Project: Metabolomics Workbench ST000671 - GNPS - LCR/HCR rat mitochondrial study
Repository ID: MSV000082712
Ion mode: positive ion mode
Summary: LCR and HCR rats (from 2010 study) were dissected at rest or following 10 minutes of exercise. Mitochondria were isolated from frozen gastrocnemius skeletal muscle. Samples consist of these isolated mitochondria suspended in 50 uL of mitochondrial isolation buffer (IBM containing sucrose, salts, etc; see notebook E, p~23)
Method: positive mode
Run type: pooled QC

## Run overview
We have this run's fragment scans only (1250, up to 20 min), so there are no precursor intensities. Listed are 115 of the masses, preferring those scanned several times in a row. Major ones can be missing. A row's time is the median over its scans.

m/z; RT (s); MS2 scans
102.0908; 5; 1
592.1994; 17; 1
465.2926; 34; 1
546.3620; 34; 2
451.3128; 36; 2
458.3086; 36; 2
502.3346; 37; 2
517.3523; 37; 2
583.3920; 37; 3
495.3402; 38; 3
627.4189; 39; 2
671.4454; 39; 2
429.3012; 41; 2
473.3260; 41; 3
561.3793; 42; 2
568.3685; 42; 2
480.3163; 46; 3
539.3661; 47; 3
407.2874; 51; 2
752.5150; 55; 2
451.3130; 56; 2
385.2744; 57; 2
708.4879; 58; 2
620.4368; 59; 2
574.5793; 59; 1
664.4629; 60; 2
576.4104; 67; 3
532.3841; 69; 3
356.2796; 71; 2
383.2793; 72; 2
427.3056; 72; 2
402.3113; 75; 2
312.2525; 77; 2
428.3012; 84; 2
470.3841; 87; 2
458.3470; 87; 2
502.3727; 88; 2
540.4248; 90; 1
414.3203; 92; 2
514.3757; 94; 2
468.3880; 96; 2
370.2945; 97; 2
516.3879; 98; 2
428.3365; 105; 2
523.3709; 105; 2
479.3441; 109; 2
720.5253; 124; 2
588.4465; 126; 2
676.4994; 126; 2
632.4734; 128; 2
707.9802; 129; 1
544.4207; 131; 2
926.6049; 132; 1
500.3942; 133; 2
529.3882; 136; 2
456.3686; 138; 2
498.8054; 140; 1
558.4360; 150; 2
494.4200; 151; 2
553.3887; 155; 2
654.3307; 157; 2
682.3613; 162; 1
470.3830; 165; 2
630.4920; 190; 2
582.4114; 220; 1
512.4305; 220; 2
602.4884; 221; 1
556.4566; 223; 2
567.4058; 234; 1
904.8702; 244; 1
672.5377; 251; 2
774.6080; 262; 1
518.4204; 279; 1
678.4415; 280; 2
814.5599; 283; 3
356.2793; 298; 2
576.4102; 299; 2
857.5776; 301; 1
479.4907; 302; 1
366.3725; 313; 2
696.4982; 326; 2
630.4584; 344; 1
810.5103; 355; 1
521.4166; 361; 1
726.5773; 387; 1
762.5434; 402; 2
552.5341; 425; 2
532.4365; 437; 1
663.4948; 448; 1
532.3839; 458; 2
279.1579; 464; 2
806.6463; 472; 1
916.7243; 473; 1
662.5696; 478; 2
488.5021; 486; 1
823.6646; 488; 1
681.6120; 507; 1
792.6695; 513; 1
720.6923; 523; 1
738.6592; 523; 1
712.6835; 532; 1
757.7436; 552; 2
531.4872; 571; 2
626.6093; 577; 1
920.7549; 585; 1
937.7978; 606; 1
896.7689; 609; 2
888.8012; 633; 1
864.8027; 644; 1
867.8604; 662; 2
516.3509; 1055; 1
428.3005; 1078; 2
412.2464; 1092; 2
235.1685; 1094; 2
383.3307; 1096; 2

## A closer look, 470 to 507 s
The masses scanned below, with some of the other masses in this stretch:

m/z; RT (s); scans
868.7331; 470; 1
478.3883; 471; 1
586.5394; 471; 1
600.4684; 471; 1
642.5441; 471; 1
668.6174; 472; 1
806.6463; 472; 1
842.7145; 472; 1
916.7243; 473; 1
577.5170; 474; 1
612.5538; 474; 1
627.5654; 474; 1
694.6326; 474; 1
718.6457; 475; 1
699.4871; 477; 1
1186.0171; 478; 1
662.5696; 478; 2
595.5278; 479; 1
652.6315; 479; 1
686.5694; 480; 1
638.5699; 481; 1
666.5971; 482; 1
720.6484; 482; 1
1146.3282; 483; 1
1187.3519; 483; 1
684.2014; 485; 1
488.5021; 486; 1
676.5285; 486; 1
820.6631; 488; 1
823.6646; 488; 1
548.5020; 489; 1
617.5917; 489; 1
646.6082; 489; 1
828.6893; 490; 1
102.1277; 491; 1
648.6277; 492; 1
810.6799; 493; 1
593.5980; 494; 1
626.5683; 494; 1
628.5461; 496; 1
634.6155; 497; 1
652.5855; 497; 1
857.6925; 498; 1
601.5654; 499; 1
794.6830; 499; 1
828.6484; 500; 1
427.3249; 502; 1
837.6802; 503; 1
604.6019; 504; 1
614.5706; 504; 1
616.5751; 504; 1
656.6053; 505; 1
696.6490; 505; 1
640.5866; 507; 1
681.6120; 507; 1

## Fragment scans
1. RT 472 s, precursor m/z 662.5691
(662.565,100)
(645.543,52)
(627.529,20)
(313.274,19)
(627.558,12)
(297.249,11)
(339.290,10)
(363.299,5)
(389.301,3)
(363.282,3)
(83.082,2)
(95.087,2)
Neutral losses: NH3 to 645.543. Candidate ion formulas, none certain: C39H77NNaO5+, score 0.13.

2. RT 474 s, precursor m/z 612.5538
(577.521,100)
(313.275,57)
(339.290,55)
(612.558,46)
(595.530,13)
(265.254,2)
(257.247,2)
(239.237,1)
[M+NH4]+ of DG 16:0_18:1, C37H70O5 (rule-based lipid annotation). Double-bond positions are not determined.
Fragment ions:
- m/z 313.275 C19H37O3+
- m/z 339.290 C21H39O3+
- m/z 577.521 C37H69O4+
- m/z 595.530 C37H71O5+
- m/z 612.558 precursor

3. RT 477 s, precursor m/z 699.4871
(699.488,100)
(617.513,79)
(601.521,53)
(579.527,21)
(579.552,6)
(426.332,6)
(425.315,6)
Candidate ion formulas, none certain: C38H72N2O5PS+, score 0.09.

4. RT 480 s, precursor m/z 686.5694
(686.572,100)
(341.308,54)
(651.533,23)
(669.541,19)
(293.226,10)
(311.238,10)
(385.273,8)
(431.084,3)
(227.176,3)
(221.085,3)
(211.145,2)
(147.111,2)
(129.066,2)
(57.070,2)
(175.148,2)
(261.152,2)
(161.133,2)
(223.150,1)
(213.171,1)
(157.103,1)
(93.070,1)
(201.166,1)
The ion is C43H76NO5+.
Fragment ions:
- m/z 293.226 C22H29+
- m/z 311.238 C22H31O+
- m/z 341.308 C24H39N+•
- m/z 385.273 C25H37O3+
- m/z 651.533 C43H71O4+
- m/z 686.572 precursor

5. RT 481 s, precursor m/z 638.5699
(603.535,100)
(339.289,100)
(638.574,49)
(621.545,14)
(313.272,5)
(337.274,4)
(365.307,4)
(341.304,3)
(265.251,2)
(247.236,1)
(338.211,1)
Fragments are those of a diacylglycerol. Mass fits DG 18:1_18:1, C39H72O5, as [M+NH4]+.
Fragment ions:
- m/z 337.274 C21H37O3+
- m/z 339.289 C21H39O3+
- m/z 603.535 C39H71O4+
- m/z 621.545 C39H73O5+
- m/z 638.574 precursor

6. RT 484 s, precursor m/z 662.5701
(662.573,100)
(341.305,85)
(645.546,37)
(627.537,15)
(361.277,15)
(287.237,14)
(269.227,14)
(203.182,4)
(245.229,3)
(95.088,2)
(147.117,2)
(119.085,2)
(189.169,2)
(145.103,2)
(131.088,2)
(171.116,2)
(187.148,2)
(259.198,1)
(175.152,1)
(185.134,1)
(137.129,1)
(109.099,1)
DG 18:0_20:4, C41H72O5, [M+NH4]+; diacylglycerol by its class-specific fragments. Chain lengths come from the fragments; sn-positions and double-bond positions are open.
Fragment ions:
- m/z 269.227 C20H29+
- m/z 287.237 C20H31O+
- m/z 341.305 C21H41O3+
- m/z 361.277 C26H35N+•
- m/z 627.537 C41H71O4+
- m/z 645.546 C41H73O5+
- m/z 662.573 precursor

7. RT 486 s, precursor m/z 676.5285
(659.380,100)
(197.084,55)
Best ion formula, uncertain: C39H75KNO5+. This ion alone may not settle the call.

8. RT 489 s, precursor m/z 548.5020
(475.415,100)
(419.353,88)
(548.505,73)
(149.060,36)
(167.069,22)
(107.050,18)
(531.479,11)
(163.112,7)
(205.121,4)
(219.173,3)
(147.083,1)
The ion is C35H66NO3+. Likely class: Fatty Acyls.
Fragment ions:
- m/z 107.050 C7H7O+
- m/z 149.060 C9H9O2+
- m/z 163.112 C11H15O+
- m/z 419.353 C27H47O3+
- m/z 475.415 C31H55O3+
- m/z 531.479 C35H63O3+
- m/z 548.505 precursor

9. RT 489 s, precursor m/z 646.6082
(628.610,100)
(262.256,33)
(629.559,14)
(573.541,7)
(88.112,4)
Best ion formula, uncertain: C42H80NO3+. A better scan would help confirm this.

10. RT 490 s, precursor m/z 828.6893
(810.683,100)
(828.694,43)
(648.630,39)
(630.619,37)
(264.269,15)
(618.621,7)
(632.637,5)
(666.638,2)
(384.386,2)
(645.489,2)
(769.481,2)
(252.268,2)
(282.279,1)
C48H94NO9+; most likely C48H93NO9 as [M+H]+. No structure assigned.
Fragment ions:
- m/z 264.269 C18H34N+
- m/z 618.621 C41H80NO2+
- m/z 630.619 C42H80NO2+
- m/z 632.637 C42H82NO2+
- m/z 648.630 C42H82NO3+
- m/z 810.683 C48H92NO8+
- m/z 828.694 precursor

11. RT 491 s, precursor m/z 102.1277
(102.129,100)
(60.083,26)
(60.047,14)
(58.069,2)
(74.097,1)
Best ion formula, uncertain: C6H16N+.

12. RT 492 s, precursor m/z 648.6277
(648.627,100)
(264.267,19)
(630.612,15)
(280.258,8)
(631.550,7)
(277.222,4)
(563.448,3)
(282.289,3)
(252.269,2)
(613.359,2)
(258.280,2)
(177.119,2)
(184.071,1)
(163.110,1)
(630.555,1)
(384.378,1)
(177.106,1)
The ion is C42H82NO3+.

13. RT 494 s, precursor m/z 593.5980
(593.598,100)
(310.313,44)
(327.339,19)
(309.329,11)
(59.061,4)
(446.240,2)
Best ion formula, uncertain: C38H77N2O2+. A better scan would help confirm this.

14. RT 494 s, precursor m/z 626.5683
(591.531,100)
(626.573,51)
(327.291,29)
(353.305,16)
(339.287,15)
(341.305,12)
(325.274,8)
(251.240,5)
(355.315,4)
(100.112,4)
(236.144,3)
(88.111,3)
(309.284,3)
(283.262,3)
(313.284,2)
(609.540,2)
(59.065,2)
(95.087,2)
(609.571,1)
Fragments are those of a diacylglycerol. Mass fits DG 35:1, C38H72O5, as [M+NH4]+. Sum composition; the individual chains are not resolved.
Fragment ions:
- m/z 325.274 C20H37O3+
- m/z 327.291 C20H39O3+
- m/z 341.305 C21H41O3+
- m/z 353.305 C22H41O3+
- m/z 626.573 precursor

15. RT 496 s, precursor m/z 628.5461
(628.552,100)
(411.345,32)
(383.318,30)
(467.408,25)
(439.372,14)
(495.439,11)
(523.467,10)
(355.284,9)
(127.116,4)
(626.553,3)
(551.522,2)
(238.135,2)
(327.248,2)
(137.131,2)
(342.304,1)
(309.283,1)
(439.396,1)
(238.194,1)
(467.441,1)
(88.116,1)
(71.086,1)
Best ion formula, uncertain: C37H74NO6+.
Fragment ions:
- m/z 355.284 C21H39O4+
- m/z 383.318 C23H43O4+
- m/z 411.345 C25H47O4+
- m/z 467.408 C29H55O4+
- m/z 495.439 C31H59O4+
- m/z 628.552 precursor

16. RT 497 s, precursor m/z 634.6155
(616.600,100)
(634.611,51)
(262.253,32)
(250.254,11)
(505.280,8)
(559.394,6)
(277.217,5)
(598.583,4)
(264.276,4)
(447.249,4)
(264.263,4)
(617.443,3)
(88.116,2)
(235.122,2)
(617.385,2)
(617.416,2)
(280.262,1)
C41H80NO3+; most likely C41H79NO3 as [M+H]+. No structure assigned.
Fragment ions:
- m/z 250.254 C17H32N+
- m/z 262.253 C18H32N+
- m/z 277.217 C18H29O2+
- m/z 616.600 C41H78NO2+
- m/z 634.611 precursor

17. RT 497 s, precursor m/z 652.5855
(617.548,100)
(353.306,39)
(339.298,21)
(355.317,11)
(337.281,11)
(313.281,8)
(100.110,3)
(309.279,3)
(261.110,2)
C40H78NO5+; most likely C40H74O5 as [M+NH4]+. No structure assigned.
Fragment ions:
- m/z 353.306 C22H41O3+
- m/z 617.548 C40H73O4+

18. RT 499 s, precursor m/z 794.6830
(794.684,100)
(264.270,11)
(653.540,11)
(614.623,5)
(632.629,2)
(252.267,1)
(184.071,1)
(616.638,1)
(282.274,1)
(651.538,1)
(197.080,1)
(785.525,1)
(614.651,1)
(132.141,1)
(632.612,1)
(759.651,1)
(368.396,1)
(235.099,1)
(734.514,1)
C48H92NO7+; most likely C48H93NO8 as [M+H-H2O]+. No structure assigned. A better scan would help confirm this.
Fragment ions:
- m/z 197.080 C10H13O4+
- m/z 252.267 C17H34N+
- m/z 264.270 C18H34N+
- m/z 614.623 C42H80NO+
- m/z 616.638 C42H82NO+
- m/z 632.612 C45H78N+
- m/z 632.629 C46H80+•
- m/z 759.651 C48H87O6+
- m/z 794.684 precursor

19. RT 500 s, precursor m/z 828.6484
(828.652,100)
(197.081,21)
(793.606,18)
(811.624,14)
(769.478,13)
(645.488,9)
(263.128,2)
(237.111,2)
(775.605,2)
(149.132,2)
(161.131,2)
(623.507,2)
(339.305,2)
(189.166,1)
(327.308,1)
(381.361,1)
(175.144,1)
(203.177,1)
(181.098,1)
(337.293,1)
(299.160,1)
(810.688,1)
Neutral losses: NH3 to 811.624. Small ions: 149.132 C11H17+.

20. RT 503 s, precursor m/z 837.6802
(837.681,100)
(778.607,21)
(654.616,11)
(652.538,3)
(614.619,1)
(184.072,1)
Probably SM 42:1;O2, C47H95N2O6P, as [M+Na]+.
Fragment ions:
- m/z 652.538 C37H76NNaO4P+
- m/z 778.607 C44H86NNaO6P+
- m/z 837.681 precursor

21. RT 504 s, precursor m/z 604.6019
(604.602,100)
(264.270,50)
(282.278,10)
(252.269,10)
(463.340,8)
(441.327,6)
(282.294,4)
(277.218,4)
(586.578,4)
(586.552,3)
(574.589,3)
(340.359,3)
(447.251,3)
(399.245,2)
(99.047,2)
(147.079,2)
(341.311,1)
Best ion formula, uncertain: C40H78NO2+. A better scan would help confirm this.
Fragment ions:
- m/z 252.269 C17H34N+
- m/z 264.270 C18H34N+
- m/z 277.218 C18H29O2+
- m/z 282.278 C18H36NO+
- m/z 340.359 C22H46NO+
- m/z 604.602 precursor

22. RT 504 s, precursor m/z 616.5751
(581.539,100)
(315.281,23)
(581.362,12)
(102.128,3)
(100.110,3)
Best ion formula, uncertain: C37H76NO5+. What was isolated is the M+2 isotope of that ion.

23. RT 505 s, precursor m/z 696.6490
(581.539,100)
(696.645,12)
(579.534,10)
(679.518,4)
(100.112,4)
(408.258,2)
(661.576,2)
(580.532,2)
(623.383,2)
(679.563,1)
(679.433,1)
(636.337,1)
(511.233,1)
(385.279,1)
Best ion formula, uncertain: C43H86NO5+.
Fragment ions:
- m/z 100.112 C6H14N+
- m/z 579.534 C37H71O4+
- m/z 696.645 precursor

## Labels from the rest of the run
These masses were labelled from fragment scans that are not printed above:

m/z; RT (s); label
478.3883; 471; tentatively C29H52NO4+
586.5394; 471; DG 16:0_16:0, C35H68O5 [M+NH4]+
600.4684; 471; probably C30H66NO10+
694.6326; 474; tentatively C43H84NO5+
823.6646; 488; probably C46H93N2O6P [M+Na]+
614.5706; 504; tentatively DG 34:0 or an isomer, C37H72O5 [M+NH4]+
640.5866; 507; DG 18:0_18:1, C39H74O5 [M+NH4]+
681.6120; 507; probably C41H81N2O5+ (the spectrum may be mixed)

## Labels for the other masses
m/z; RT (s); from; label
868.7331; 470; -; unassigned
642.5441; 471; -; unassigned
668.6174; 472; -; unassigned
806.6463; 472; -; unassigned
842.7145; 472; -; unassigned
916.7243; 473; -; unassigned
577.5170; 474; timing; probably [M+H-H2O]+ of the molecule that gives 612.5538 (DG 16:0_18:1)
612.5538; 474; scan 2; DG 16:0_18:1, C37H70O5 [M+NH4]+
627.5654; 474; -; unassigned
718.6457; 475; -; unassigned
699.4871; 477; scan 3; unassigned
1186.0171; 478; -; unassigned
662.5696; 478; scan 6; DG 18:0_20:4, C41H72O5 [M+NH4]+
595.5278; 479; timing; probably [M+H]+ of the molecule that gives 612.5538 (DG 16:0_18:1)
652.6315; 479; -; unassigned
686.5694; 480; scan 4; C43H76NO5+
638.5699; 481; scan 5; DG 18:1_18:1, C39H72O5 [M+NH4]+
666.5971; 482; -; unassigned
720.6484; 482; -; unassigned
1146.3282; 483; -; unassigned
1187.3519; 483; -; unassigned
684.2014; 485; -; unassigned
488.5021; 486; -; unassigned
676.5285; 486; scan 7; tentatively C39H75KNO5+
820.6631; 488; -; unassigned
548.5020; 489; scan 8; C35H66NO3+
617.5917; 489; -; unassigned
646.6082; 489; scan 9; tentatively C42H80NO3+
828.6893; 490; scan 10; probably C48H93NO9 [M+H]+
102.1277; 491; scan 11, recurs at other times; tentatively C6H16N+ (perhaps background, or a peak's tail)
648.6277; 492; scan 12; probably C42H82NO3+
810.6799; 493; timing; probably [M+H-H2O]+ of the molecule that gives 828.6893 (C48H93NO9)
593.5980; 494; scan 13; tentatively C38H77N2O2+
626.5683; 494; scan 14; DG 35:1, C38H72O5 [M+NH4]+
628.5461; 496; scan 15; tentatively C37H74NO6+
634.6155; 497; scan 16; probably C41H79NO3 [M+H]+
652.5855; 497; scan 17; probably C40H74O5 [M+NH4]+
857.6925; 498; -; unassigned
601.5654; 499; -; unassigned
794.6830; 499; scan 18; probably C48H93NO8 [M+H-H2O]+
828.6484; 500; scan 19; unassigned
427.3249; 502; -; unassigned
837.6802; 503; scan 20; likely SM 42:1;O2, C47H95N2O6P [M+Na]+
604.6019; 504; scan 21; tentatively C40H78NO2+
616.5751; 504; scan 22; perhaps an isotope peak of C37H76NO5+
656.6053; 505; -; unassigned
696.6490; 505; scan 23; tentatively C43H86NO5+

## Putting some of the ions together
- At 474 s, 3 masses probably come from one molecule, DG 16:0_18:1 (C37H70O5): 612.5538 [M+NH4]+, 595.5278 [M+H]+ and 577.5170 [M+H-H2O]+.
- At 490 s, 2 masses probably come from one molecule, C48H93NO9: 828.6893 [M+H]+ and 810.6799 [M+H-H2O]+.